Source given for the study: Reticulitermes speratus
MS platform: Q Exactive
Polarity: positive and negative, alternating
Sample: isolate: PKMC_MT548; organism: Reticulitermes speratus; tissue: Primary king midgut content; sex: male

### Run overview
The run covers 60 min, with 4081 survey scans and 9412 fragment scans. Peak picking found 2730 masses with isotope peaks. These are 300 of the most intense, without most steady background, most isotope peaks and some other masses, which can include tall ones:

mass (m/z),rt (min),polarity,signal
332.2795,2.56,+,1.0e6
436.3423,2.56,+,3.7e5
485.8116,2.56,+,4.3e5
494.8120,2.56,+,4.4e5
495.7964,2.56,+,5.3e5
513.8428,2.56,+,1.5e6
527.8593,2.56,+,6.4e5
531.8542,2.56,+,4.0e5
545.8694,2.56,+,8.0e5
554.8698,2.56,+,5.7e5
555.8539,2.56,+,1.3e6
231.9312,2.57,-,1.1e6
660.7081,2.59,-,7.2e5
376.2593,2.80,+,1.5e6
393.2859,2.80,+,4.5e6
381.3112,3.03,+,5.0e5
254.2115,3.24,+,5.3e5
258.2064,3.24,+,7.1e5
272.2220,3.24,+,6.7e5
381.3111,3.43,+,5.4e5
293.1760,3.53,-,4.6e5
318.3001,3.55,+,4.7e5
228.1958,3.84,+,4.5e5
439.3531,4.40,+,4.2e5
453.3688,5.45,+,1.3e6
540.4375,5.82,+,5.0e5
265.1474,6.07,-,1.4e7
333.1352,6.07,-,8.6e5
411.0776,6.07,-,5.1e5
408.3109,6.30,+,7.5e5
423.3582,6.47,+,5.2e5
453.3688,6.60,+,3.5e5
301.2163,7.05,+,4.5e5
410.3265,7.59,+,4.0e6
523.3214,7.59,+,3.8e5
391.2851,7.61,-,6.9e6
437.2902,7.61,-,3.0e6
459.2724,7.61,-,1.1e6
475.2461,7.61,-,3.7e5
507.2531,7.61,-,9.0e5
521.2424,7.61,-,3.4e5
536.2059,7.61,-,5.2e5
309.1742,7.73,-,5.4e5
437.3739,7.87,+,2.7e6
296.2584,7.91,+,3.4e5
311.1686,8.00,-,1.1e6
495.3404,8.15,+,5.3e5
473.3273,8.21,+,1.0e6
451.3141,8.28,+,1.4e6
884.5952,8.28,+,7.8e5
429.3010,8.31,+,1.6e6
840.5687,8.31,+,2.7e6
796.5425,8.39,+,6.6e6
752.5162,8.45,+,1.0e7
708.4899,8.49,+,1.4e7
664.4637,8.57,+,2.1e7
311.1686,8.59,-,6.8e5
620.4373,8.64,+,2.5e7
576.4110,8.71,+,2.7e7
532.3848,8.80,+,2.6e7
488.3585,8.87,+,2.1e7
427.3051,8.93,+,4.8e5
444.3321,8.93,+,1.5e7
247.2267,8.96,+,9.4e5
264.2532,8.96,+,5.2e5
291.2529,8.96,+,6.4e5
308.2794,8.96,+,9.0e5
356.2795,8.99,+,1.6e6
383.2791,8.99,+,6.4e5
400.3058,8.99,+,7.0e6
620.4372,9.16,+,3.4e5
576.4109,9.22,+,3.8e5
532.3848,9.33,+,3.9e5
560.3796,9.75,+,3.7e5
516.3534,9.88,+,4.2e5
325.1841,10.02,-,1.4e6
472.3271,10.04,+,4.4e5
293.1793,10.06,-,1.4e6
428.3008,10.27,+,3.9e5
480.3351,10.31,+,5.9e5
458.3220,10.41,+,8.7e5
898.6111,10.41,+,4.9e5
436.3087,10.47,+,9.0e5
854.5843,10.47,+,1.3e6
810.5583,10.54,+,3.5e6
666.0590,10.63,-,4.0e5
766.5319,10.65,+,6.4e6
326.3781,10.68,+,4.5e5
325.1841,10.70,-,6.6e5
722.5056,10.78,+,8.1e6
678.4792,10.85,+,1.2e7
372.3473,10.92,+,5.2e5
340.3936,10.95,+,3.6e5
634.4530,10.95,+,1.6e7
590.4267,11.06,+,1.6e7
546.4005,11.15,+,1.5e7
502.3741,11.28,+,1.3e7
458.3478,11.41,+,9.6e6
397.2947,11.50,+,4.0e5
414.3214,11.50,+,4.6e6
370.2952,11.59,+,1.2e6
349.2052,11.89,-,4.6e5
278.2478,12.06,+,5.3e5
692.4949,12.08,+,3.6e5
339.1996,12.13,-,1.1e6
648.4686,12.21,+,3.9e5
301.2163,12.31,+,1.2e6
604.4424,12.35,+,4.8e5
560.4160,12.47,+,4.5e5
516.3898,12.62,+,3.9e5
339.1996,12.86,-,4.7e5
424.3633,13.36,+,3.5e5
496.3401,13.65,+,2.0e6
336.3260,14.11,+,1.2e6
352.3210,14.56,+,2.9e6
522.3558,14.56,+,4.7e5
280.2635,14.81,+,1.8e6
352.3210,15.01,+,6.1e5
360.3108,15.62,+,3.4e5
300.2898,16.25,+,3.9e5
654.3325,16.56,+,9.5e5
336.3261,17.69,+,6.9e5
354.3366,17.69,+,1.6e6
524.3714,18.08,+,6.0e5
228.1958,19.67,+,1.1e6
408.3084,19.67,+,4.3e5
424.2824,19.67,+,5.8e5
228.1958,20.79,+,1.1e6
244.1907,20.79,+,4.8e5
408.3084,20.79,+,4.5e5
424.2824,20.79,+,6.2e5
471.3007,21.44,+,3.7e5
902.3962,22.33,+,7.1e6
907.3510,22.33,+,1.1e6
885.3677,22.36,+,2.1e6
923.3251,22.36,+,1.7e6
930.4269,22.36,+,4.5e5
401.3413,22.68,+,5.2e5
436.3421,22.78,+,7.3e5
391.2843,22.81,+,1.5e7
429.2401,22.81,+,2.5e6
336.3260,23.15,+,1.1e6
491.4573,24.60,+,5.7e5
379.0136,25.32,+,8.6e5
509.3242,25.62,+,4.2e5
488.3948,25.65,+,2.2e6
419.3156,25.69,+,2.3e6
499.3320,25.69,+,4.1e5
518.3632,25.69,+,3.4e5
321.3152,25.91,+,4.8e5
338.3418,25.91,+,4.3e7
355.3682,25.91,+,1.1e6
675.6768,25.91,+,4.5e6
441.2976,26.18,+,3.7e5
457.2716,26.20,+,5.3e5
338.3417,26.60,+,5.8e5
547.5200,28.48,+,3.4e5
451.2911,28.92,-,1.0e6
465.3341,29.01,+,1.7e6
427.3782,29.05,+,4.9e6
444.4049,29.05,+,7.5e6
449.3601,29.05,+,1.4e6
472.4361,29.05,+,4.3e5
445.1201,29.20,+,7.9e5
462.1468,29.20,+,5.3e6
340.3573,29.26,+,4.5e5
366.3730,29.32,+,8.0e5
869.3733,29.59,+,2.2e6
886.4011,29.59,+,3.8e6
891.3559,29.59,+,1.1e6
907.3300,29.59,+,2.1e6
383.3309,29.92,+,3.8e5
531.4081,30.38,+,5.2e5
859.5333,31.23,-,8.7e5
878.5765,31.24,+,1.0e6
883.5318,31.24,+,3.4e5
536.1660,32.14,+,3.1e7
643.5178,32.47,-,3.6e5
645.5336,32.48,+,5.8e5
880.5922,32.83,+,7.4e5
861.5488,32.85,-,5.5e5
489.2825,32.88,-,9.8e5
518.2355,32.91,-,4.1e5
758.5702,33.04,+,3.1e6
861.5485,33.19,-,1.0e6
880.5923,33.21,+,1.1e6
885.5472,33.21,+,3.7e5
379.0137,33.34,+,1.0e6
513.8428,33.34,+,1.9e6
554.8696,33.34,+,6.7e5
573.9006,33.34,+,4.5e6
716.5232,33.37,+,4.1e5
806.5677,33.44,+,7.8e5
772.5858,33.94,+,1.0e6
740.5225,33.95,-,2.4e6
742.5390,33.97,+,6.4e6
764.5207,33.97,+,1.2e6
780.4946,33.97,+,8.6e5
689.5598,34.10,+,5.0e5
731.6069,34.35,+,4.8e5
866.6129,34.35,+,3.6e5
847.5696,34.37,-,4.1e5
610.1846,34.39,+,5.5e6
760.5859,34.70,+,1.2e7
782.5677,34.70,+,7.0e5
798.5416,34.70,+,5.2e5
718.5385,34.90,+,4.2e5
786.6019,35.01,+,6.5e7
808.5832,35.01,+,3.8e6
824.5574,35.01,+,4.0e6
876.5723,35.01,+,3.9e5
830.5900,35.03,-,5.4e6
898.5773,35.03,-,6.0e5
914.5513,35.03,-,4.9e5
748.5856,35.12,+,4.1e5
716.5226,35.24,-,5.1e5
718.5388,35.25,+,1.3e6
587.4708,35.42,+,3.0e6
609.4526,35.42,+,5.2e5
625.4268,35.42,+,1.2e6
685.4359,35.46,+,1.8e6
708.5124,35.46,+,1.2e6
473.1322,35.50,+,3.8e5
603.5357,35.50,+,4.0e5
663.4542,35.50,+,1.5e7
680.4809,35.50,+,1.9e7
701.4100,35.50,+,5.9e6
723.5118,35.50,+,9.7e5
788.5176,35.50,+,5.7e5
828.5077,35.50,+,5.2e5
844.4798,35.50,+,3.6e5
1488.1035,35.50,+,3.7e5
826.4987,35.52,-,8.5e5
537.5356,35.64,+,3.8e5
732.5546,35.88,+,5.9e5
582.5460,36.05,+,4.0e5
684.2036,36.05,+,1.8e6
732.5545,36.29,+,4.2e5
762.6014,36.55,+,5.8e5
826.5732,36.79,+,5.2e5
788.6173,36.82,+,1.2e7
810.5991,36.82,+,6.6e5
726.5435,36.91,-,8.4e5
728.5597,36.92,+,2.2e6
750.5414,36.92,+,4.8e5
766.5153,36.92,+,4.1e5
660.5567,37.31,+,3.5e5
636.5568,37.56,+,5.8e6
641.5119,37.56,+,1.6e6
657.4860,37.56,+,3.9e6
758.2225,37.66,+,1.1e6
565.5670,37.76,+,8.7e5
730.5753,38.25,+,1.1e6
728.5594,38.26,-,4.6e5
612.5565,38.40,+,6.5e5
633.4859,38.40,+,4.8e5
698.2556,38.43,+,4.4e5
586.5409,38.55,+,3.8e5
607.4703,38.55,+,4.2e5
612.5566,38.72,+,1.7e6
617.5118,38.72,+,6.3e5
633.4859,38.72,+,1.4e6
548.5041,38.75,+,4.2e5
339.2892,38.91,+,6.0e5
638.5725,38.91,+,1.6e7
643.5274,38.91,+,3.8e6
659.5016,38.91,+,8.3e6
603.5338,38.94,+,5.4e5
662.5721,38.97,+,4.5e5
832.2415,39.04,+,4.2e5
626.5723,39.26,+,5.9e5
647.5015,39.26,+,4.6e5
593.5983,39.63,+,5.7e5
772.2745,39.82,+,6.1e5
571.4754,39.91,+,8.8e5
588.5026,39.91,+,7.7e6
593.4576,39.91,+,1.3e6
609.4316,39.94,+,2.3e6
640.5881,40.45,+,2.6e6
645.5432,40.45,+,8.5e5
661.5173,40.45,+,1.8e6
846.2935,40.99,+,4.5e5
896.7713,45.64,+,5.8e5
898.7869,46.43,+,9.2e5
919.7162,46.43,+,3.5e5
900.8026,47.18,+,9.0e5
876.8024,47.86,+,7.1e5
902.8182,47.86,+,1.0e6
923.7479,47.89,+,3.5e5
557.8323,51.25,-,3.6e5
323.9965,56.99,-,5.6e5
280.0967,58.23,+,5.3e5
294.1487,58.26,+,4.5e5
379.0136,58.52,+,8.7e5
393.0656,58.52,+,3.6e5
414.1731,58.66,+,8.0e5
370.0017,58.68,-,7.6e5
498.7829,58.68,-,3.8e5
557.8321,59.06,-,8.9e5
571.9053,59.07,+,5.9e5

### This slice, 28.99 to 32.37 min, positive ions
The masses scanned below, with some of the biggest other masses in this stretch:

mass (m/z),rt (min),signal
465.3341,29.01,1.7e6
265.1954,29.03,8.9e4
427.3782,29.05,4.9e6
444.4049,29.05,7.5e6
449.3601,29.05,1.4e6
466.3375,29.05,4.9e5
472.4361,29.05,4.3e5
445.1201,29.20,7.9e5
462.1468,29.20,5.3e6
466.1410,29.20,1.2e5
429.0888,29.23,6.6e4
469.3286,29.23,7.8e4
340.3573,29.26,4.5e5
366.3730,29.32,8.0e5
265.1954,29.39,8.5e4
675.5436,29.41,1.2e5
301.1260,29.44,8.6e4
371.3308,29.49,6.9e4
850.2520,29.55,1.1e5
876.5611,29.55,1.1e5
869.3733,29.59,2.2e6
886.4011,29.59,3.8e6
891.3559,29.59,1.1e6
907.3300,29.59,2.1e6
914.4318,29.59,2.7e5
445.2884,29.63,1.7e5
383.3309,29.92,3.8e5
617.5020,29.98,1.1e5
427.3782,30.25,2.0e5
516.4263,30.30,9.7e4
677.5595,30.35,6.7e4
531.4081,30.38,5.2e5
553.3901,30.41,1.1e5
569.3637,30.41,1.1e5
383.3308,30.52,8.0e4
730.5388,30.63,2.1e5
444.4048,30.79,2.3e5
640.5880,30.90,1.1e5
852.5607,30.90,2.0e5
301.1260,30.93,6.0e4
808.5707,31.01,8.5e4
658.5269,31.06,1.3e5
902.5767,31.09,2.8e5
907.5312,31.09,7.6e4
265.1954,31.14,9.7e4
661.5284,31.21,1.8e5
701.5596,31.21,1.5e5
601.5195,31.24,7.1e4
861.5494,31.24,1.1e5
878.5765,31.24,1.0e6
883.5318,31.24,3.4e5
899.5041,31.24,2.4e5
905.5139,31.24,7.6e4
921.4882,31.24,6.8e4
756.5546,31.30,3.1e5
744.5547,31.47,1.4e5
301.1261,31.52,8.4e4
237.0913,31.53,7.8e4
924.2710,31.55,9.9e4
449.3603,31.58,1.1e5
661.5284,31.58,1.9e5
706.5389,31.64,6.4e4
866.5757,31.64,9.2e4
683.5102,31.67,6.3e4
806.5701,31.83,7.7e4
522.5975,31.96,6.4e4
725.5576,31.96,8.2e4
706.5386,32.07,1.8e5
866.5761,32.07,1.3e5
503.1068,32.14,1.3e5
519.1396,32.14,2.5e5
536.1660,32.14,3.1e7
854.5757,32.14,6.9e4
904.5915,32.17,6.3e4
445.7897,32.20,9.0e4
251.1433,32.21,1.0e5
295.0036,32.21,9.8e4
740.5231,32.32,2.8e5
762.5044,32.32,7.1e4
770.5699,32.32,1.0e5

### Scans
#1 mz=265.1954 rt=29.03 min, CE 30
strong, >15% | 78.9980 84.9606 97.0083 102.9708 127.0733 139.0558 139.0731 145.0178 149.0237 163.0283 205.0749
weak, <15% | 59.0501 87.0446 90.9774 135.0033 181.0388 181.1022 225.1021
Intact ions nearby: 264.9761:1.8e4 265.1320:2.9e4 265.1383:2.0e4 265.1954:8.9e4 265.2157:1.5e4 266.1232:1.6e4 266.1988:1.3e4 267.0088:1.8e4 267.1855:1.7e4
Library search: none. No confident formula.

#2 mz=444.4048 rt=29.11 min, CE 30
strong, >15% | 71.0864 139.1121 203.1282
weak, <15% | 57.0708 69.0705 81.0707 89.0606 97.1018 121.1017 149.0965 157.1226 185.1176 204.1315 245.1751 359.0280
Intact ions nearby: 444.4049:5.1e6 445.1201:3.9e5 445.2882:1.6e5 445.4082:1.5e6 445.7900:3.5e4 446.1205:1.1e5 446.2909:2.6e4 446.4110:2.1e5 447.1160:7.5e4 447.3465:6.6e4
Ion C26H54NO4+, likely [M+NH4]+ of C26H50O4; structure open. (p = 0.93). Class: Fatty Acyls.
Fragment ions: m/z 57.0708 C4H9+ | m/z 71.0864 C5H11+ | m/z 121.1017 C9H13+ | m/z 139.1121 C9H15O+ | m/z 185.1176 C10H17O3+ | m/z 203.1282 C10H19O4+
Possible structures for C26H50O4 [M+NH4]+ (probability): bis (2ethylhexyl) sebacate, CCCCC(CC)COC(=O)CCCCCCCCC(=O)OCC(CC)CCCC: 0.22 | Dioctyl sebacate, CCCCCCCCOC(=O)CCCCCCCCC(=O)OCCCCCCCC: 0.08 | not listed: 0.70

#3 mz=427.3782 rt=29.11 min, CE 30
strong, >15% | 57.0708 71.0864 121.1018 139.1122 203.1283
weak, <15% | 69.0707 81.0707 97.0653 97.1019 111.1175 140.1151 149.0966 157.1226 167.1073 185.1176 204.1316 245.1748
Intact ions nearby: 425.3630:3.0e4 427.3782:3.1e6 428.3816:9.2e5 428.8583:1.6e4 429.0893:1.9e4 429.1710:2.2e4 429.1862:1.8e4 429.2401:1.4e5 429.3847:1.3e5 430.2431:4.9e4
Comes out with scan 2, and together they fit one molecule, C26H50O4, as [M+NH4]+ there and [M+H]+ here. So this ion is probably C26H51O4+.
Fragment ions: m/z 57.0708 C4H9+ | m/z 71.0864 C5H11+ | m/z 81.0707 C6H9+ | m/z 121.1018 C9H13+ | m/z 139.1122 C9H15O+ | m/z 185.1176 C10H17O3+ | m/z 203.1283 C10H19O4+
Possible structures for C26H50O4 [M+H]+ (probability): bis (2ethylhexyl) sebacate, CCCCC(CC)COC(=O)CCCCCCCCC(=O)OCC(CC)CCCC: 0.11 | Dioctyl sebacate, CCCCCCCCOC(=O)CCCCCCCCC(=O)OCCCCCCCC: 0.08 | not listed: 0.81

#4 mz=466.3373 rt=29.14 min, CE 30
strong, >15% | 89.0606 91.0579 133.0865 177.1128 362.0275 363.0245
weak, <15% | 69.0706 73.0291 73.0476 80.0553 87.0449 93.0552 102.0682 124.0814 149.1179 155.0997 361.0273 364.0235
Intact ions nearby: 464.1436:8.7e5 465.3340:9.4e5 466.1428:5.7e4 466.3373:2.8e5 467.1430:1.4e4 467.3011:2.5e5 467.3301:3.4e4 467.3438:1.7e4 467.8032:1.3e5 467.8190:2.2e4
Tentative composition C23H48NO8+. This spectrum alone may not be enough to confirm it. (p = 0.62).
Fragment ions: m/z 69.0706 C5H9+ | m/z 73.0291 C3H5O2+ | m/z 87.0449 C4H7O2+ | m/z 89.0606 C4H9O2+ | m/z 93.0552 C3H9O3+ | m/z 133.0865 C6H13O3+ | m/z 149.1179 C7H17O3+ | m/z 177.1128 C8H17O4+

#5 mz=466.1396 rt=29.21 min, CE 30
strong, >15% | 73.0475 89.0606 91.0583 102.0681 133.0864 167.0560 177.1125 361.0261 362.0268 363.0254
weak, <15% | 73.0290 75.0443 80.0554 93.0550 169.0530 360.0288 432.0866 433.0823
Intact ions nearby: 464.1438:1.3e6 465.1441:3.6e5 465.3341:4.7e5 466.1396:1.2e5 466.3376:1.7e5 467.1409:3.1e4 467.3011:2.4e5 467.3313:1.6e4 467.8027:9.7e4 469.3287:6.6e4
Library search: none. No confident formula. The spectrum may be mixed.

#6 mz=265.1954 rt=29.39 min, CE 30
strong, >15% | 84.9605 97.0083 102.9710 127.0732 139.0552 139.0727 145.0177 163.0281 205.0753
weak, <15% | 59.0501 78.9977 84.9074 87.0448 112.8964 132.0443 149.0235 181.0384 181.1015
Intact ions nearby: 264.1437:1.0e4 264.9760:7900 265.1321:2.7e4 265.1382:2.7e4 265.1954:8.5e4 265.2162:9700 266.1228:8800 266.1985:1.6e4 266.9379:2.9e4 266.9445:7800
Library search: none. No confident formula.

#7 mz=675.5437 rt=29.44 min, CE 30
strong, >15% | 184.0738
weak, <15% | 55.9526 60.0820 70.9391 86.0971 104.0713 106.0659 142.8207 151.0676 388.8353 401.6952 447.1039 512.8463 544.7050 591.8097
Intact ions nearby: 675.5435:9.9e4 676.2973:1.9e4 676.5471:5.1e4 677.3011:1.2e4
[M+H]+ of SM 32:1;O2, C37H75N2O6P (rule-based lipid annotation).
Fragment ions: m/z 86.0971 C5H12N+ | m/z 184.0738 C5H15NO4P+

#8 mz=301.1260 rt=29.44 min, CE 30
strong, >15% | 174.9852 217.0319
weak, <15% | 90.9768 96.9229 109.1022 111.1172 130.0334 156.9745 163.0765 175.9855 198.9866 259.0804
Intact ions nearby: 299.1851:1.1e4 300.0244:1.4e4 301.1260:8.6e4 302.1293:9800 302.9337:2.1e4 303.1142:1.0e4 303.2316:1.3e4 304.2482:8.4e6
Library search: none. Tentative formulas, best first: C12H22NaO7+, score 0.17; C18H21O2S+, score 0.14.

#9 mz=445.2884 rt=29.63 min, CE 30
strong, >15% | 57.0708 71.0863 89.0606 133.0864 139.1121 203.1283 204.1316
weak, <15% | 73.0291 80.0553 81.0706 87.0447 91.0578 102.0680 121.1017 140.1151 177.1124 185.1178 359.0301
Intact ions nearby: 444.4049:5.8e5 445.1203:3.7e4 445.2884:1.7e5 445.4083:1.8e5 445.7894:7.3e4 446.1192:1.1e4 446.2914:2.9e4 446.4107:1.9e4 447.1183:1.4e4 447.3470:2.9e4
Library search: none. No confident formula. The spectrum may be mixed.

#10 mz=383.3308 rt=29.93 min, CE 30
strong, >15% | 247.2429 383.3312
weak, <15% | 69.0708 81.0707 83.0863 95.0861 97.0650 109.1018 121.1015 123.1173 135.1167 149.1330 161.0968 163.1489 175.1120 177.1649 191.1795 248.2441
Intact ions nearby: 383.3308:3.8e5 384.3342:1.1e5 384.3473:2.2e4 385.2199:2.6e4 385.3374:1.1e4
Ion C27H43O+, likely [M+H]+ of C27H42O; structure open. (p = 0.79). Class: Steroids and steroid derivatives.
Fragment ions: m/z 69.0708 C5H9+ | m/z 81.0707 C6H9+ | m/z 83.0863 C6H11+ | m/z 95.0861 C7H11+ | m/z 97.0650 C6H9O+ | m/z 109.1018 C8H13+ | m/z 121.1015 C9H13+ | m/z 123.1173 C9H15+ | m/z 135.1167 C10H15+ | m/z 149.1330 C11H17+ | m/z 161.0968 C11H13O+ | m/z 163.1489 C12H19+ | m/z 175.1120 C12H15O+ | m/z 177.1649 C13H21+ | m/z 191.1795 C14H23+ | m/z 247.2429 C18H31+ | m/z 383.3312 precursor

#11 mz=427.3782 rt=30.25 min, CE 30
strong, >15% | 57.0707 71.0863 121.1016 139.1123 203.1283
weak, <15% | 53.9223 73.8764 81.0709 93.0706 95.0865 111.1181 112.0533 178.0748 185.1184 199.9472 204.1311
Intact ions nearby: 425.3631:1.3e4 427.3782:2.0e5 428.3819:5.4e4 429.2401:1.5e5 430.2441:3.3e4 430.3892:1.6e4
Ion C26H51O4+, likely [M+H]+ of C26H50O4; structure open. (p = 0.95). Class: Fatty Acyls.
Fragment ions: m/z 57.0707 C4H9+ | m/z 71.0863 C5H11+ | m/z 81.0709 C6H9+ | m/z 93.0706 C7H9+ | m/z 95.0865 C7H11+ | m/z 111.1181 C8H15+ | m/z 121.1016 C9H13+ | m/z 139.1123 C9H15O+ | m/z 185.1184 C10H17O3+ | m/z 203.1283 C10H19O4+
Possible structures for C26H50O4 [M+H]+ (probability): bis (2ethylhexyl) sebacate, CCCCC(CC)COC(=O)CCCCCCCCC(=O)OCC(CC)CCCC: 0.11 | Dioctyl sebacate, CCCCCCCCOC(=O)CCCCCCCCC(=O)OCCCCCCCC: 0.08 | not listed: 0.81

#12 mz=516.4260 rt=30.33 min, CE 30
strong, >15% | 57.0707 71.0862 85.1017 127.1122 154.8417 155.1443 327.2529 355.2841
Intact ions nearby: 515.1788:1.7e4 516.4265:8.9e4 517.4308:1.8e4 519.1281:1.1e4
Ion C29H58NO6+, likely [M+NH4]+ of C29H54O6; structure open. (p = 0.97). Class: Glycerolipids.
Fragment ions: m/z 57.0707 C4H9+ | m/z 71.0862 C5H11+ | m/z 85.1017 C6H13+ | m/z 127.1122 C8H15O+ | m/z 155.1443 C10H19O+ | m/z 327.2529 C19H35O4+

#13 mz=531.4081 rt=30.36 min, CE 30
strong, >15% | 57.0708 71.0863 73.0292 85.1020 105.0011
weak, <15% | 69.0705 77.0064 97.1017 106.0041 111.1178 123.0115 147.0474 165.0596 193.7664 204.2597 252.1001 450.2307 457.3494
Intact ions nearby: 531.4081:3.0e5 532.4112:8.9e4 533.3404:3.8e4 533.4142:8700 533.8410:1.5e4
Likely CCCCCCCCCCCCOC(=O)CCSCCC(=O)OCCCCCCC(O)CCCCC or a close isomer (C30H58O5S, [M+H]+). (p = 0.85). Class: Carboxylic acids and derivatives.
Fragment ions: m/z 57.0708 C4H9+ | m/z 69.0705 C5H9+ | m/z 71.0863 C5H11+ | m/z 73.0292 C3H5O2+ | m/z 77.0064 C2H5OS+ | m/z 85.1020 C6H13+ | m/z 97.1017 C7H13+ | m/z 105.0011 C3H5O2S+ | m/z 123.0115 C3H7O3S+ | m/z 147.0474 C6H11O2S+

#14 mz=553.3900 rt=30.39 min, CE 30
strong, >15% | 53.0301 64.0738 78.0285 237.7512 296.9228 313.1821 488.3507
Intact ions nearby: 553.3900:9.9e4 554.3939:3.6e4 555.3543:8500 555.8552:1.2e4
Elutes with scan 13, and together they fit one molecule, C30H58O5S, as [M+H]+ there and [M+Na]+ here. So this ion is probably C30H58NaO5S+.

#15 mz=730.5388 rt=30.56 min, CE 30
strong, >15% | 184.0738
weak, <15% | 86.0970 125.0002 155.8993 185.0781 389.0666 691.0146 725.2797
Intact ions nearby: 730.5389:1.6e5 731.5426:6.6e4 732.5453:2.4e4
phosphatidylcholine; PC 32:2; C40H76NO8P; [M+H]+.
Fragment ions: m/z 86.0970 C5H12N+ | m/z 184.0738 C5H15NO4P+

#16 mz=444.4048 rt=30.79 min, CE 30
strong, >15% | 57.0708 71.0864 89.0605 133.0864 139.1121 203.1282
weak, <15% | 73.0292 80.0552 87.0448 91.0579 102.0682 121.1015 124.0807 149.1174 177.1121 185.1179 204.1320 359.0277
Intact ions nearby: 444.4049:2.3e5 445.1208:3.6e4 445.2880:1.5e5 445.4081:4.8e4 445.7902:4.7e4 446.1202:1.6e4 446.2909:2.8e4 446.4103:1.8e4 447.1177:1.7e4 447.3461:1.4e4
Ion C26H54NO4+, likely [M+NH4]+ of C26H50O4; structure open. (p = 0.99). Class: Fatty Acyls.
Fragment ions: m/z 57.0708 C4H9+ | m/z 71.0864 C5H11+ | m/z 73.0292 C3H5O2+ | m/z 87.0448 C4H7O2+ | m/z 121.1015 C9H13+ | m/z 139.1121 C9H15O+ | m/z 149.1174 C7H17O3+ | m/z 185.1179 C10H17O3+ | m/z 203.1282 C10H19O4+
Possible structures for C26H50O4 [M+NH4]+ (probability): Dioctyl sebacate, CCCCCCCCOC(=O)CCCCCCCCC(=O)OCCCCCCCC: 0.25 | bis (2ethylhexyl) sebacate, CCCCC(CC)COC(=O)CCCCCCCCC(=O)OCC(CC)CCCC: 0.11 | bis(6-methylheptyl) decanedioate, CC(C)CCCCCOC(=O)CCCCCCCCC(=O)OCCCCCC(C)C: 0.07 | not listed: 0.57

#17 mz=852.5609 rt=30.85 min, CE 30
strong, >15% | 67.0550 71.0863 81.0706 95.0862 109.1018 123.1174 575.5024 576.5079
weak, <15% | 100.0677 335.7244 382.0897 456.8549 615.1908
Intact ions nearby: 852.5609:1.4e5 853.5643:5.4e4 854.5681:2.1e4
PI 34:2, C43H79O13P, [M+NH4]+; phosphatidylinositol by its class-specific fragments.
Fragment ions: m/z 67.0550 C5H7+ | m/z 71.0863 C5H11+ | m/z 81.0706 C6H9+ | m/z 95.0862 C7H11+ | m/z 109.1018 C8H13+ | m/z 123.1174 C9H15+ | m/z 382.0897 C13H21NO10P+

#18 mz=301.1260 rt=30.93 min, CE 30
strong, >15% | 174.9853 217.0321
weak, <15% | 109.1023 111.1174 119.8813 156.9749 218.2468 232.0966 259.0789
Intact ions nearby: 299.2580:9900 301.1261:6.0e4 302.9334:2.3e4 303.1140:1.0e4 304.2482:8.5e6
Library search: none. Tentative formulas, best first: C12H22NaO7+, score 0.39; C18H21O2S+, score 0.10.

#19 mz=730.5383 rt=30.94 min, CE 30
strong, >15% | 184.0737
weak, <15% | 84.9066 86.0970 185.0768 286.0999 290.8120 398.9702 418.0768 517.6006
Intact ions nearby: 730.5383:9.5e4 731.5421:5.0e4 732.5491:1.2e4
Level 3: PC 32:2 | C40H76NO8P | [M+H]+.
Fragment ions: m/z 86.0970 C5H12N+ | m/z 184.0737 C5H15NO4P+

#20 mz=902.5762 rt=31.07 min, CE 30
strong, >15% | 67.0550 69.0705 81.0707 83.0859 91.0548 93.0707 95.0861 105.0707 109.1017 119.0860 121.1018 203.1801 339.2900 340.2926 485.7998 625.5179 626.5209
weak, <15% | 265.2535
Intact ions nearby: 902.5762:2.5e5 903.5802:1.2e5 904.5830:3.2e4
Composition C47H85NO13P+; not identified further. (p = 0.96). Class: Glycerophospholipids.
Fragment ions: m/z 67.0550 C5H7+ | m/z 69.0705 C5H9+ | m/z 81.0707 C6H9+ | m/z 83.0859 C6H11+ | m/z 91.0548 C7H7+ | m/z 93.0707 C7H9+ | m/z 95.0861 C7H11+ | m/z 105.0707 C8H9+ | m/z 109.1017 C8H13+ | m/z 119.0860 C9H11+ | m/z 121.1018 C9H13+ | m/z 203.1801 C15H23+ | m/z 265.2535 C18H33O+ | m/z 339.2900 C21H39O3+ | m/z 625.5179 C34H74O7P+

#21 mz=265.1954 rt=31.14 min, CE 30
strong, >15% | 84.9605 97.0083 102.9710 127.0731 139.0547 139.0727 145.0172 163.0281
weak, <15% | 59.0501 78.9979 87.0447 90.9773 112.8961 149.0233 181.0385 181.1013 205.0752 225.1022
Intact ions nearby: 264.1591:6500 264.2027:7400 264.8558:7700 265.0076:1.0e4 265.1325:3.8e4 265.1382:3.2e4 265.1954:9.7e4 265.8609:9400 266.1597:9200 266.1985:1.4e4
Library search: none. No confident formula. The spectrum may be mixed.

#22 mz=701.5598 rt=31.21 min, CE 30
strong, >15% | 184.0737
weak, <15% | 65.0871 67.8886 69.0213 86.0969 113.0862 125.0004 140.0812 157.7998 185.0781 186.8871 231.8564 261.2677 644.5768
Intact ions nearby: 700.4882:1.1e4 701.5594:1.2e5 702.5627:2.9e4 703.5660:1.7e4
Fragments are those of a sphingomyelin. Mass fits SM 34:2;O2, C39H77N2O6P, as [M+H]+.
Fragment ions: m/z 184.0737 C5H15NO4P+

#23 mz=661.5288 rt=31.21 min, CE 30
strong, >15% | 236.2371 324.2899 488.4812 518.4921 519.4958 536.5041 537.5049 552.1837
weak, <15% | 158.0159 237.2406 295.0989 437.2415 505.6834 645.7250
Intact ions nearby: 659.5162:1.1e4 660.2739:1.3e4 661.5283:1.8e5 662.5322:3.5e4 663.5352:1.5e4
A weak lead: PE-Cer 34:1;O2, C36H73N2O6P, [M+H]+. (p = 0.64).
Fragment ions: m/z 236.2371 C16H30N+ | m/z 324.2899 C20H38NO2+ | m/z 536.5041 C34H66NO3+

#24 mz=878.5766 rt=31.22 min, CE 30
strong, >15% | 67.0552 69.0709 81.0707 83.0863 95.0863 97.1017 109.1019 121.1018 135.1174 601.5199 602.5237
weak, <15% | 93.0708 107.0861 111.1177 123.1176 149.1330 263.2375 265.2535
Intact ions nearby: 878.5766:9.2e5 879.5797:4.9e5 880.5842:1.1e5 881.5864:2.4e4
[M+NH4]+ of PI 36:3, C45H81O13P (rule-based lipid annotation). Only the total of carbons and double bonds is known.
Fragment ions: m/z 67.0552 C5H7+ | m/z 69.0709 C5H9+ | m/z 81.0707 C6H9+ | m/z 83.0863 C6H11+ | m/z 93.0708 C7H9+ | m/z 95.0863 C7H11+ | m/z 97.1017 C7H13+ | m/z 107.0861 C8H11+ | m/z 109.1019 C8H13+ | m/z 111.1177 C8H15+ | m/z 121.1018 C9H13+ | m/z 123.1176 C9H15+ | m/z 135.1174 C10H15+ | m/z 149.1330 C11H17+ | m/z 263.2375 C18H31O+ | m/z 265.2535 C18H33O+ | m/z 601.5199 C39H69O4+

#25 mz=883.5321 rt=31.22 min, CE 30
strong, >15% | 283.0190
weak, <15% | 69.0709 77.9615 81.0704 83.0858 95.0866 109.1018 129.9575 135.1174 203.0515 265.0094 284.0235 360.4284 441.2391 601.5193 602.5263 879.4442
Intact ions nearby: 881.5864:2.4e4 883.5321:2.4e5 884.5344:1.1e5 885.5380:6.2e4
Appears at about the same time as scan 24, and the two masses fit one molecule, C45H81O13P, as [M+NH4]+ there and [M+Na]+ here. So this ion is probably C45H81NaO13P+.
Fragment ions: m/z 81.0704 C6H9+ | m/z 95.0866 C7H11+ | m/z 283.0190 C6H13NaO9P+

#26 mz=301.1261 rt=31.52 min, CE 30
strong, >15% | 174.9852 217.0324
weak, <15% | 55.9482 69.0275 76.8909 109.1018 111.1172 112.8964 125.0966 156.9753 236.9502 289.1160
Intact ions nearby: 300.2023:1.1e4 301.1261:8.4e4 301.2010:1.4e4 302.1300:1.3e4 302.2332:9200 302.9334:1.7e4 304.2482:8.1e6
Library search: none. Tentative formulas, best first: C12H22NaO7+, score 0.26; C18H21O2S+, score 0.15.

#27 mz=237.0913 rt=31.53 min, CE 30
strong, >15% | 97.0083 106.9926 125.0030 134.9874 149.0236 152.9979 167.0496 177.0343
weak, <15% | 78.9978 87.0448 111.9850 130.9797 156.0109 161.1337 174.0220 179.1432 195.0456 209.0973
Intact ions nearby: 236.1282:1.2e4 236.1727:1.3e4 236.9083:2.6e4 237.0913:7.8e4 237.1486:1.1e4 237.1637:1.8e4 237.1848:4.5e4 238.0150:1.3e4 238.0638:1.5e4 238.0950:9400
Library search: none. No confident formula. The spectrum may be mixed.

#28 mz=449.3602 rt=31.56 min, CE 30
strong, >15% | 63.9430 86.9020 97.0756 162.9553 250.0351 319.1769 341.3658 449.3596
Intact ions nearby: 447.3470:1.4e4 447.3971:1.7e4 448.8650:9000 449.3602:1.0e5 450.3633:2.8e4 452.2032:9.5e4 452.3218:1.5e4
Composition C26H50NaO4+; not identified further. This ion alone may not settle the call. Some main peaks are unassigned, so the spectrum may be mixed.

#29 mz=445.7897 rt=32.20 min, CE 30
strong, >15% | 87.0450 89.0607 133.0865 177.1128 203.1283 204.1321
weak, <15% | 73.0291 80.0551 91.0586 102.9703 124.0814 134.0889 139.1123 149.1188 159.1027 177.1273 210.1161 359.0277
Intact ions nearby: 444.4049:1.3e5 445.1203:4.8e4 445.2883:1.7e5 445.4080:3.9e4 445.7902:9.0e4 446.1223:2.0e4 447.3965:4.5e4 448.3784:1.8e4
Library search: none. No confident formula. The spectrum may be mixed.

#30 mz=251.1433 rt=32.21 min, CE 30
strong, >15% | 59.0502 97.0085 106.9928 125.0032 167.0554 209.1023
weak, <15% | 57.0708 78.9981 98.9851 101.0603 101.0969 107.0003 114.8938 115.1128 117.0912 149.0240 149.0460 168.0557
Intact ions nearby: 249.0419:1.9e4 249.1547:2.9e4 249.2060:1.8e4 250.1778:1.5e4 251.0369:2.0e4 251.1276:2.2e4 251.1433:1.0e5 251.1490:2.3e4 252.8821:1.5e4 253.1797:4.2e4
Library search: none. No confident formula.

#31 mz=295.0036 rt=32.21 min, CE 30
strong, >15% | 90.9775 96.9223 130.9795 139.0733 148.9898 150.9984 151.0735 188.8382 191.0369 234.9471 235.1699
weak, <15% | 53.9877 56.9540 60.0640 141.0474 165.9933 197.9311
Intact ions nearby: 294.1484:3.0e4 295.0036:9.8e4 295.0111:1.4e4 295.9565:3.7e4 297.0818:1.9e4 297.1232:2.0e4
Likely inorganic or metal-containing ion. (p = 0.80)

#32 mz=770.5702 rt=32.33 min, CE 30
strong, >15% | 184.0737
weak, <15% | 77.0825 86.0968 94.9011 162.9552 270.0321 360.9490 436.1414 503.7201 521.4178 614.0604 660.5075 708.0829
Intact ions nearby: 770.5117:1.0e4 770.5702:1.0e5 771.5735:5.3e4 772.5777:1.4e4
Composition C43H81NO8P+; not identified further. (p = 0.96). Class: Glycerophospholipids. This scan alone may not settle the call.
Fragment ions: m/z 86.0968 C5H12N+ | m/z 184.0737 C5H15NO4P+

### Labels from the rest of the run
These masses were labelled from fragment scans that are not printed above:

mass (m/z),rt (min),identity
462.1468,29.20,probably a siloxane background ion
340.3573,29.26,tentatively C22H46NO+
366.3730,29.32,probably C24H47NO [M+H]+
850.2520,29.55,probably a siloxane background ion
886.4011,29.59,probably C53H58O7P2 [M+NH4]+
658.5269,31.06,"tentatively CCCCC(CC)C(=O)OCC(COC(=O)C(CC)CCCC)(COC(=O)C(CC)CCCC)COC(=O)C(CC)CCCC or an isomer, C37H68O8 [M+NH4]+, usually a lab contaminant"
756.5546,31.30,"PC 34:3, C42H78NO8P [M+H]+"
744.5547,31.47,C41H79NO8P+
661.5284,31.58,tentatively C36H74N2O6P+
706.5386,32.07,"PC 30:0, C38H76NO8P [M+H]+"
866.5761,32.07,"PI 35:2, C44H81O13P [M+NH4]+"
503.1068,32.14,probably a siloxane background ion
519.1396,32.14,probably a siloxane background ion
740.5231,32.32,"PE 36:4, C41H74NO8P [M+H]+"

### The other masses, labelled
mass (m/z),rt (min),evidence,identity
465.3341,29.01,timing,probably [M+K]+ of the molecule that gives 444.4049 (C26H50O4)
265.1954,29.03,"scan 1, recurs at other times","unknown (perhaps background, or a peak's tail)"
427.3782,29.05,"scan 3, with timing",probably [M+H]+ of the molecule that gives 444.4049 (C26H50O4)
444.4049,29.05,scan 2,probably C26H50O4 [M+NH4]+
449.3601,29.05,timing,probably [M+Na]+ of the molecule that gives 444.4049 (C26H50O4)
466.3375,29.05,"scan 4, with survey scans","probably an isotope peak of 465.3341, and not the ion that its scan alone suggests"
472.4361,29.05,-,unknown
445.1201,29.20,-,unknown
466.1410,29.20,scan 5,unknown
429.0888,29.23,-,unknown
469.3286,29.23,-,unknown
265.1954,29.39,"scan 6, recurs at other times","unknown (perhaps background, or a peak's tail)"
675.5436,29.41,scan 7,"SM 32:1;O2, C37H75N2O6P [M+H]+"
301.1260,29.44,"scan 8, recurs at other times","unknown (perhaps background, or a peak's tail)"
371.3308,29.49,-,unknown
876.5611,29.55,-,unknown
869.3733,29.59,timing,probably [M+H]+ of the molecule that gives 886.4011 (C53H58O7P2)
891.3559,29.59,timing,probably [M+Na]+ of the molecule that gives 886.4011 (C53H58O7P2)
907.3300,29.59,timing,probably [M+K]+ of the molecule that gives 886.4011 (C53H58O7P2)
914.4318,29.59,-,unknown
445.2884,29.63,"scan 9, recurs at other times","unknown (perhaps background, or a peak's tail)"
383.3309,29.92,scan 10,probably C27H42O [M+H]+
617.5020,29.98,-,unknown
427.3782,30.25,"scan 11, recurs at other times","probably C26H50O4 [M+H]+ (perhaps background, or a peak's tail)"
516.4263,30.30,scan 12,probably C29H54O6 [M+NH4]+
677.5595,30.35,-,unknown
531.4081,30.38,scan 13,"likely CCCCCCCCCCCCOC(=O)CCSCCC(=O)OCCCCCCC(O)CCCCC or an isomer, C30H58O5S [M+H]+, usually a lab contaminant"
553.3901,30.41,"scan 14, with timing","probably [M+Na]+ of the molecule that gives 531.4081 (likely CCCCCCCCCCCCOC(=O)CCSCCC(=O)OCCCCCCC(O)CCCCC or an isomer), usually a lab contaminant"
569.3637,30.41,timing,"probably [M+K]+ of the molecule that gives 531.4081 (likely CCCCCCCCCCCCOC(=O)CCSCCC(=O)OCCCCCCC(O)CCCCC or an isomer), usually a lab contaminant"
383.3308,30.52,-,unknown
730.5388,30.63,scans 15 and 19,"PC 32:2, C40H76NO8P [M+H]+"
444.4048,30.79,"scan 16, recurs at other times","probably C26H50O4 [M+NH4]+ (perhaps background, or a peak's tail)"
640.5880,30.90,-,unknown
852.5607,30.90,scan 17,"PI 34:2, C43H79O13P [M+NH4]+"
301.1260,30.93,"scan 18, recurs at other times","unknown (perhaps background, or a peak's tail)"
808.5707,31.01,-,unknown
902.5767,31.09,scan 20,C47H85NO13P+
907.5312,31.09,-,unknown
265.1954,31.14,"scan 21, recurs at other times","unknown (perhaps background, or a peak's tail)"
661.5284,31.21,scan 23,"tentatively PE-Cer 34:1;O2, C36H73N2O6P [M+H]+"
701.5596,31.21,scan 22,"SM 34:2;O2, C39H77N2O6P [M+H]+"
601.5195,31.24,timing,probably an in-source fragment of the molecule that gives 878.5765 (PI 36:3)
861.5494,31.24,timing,probably [M+H]+ of the molecule that gives 878.5765 (PI 36:3)
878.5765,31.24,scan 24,"PI 36:3, C45H81O13P [M+NH4]+"
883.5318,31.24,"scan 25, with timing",probably [M+Na]+ of the molecule that gives 878.5765 (PI 36:3)
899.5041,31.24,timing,probably [M+K]+ of the molecule that gives 878.5765 (PI 36:3)
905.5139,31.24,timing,probably [M+2Na-H]+ of the molecule that gives 878.5765 (PI 36:3)
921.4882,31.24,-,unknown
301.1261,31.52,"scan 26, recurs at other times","unknown (perhaps background, or a peak's tail)"
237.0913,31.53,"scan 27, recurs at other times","unknown (perhaps background, or a peak's tail)"
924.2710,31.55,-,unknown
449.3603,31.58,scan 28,probably C26H50NaO4+ (the spectrum may be mixed)
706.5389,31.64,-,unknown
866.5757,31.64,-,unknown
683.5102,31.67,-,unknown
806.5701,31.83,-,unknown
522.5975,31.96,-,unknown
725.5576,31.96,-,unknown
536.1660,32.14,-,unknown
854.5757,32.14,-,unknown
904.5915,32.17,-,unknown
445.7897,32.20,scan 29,unknown
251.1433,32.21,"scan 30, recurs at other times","unknown (perhaps background, or a peak's tail)"
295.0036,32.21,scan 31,probably an inorganic or metal-containing ion
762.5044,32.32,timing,probably [M+Na]+ of the molecule that gives 740.5231 (PE 36:4)
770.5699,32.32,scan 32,probably C43H81NO8P+

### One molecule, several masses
- At 29.05 min, 4 masses probably come from one molecule, C26H50O4: 444.4049 [M+NH4]+, 427.3782 [M+H]+, 449.3601 [M+Na]+ and 465.3341 [M+K]+.
- At 29.59 min, 4 masses probably come from one molecule, C53H58O7P2: 886.4011 [M+NH4]+, 869.3733 [M+H]+, 891.3559 [M+Na]+ and 907.3300 [M+K]+.
- At 30.38 min, 3 masses probably come from one molecule, likely CCCCCCCCCCCCOC(=O)CCSCCC(=O)OCCCCCCC(O)CCCCC or an isomer (C30H58O5S), usually a lab contaminant: 531.4081 [M+H]+, 553.3901 [M+Na]+ and 569.3637 [M+K]+.
- At 31.24 min, 6 masses probably come from one molecule, PI 36:3 (C45H81O13P): 878.5765 [M+NH4]+, 861.5494 [M+H]+, 883.5318 [M+Na]+, 899.5041 [M+K]+, 905.5139 [M+2Na-H]+ and 601.5195 fragment.
- At 32.32 min, 2 masses probably come from one molecule, PE 36:4 (C41H74NO8P): 740.5231 [M+H]+ and 762.5044 [M+Na]+.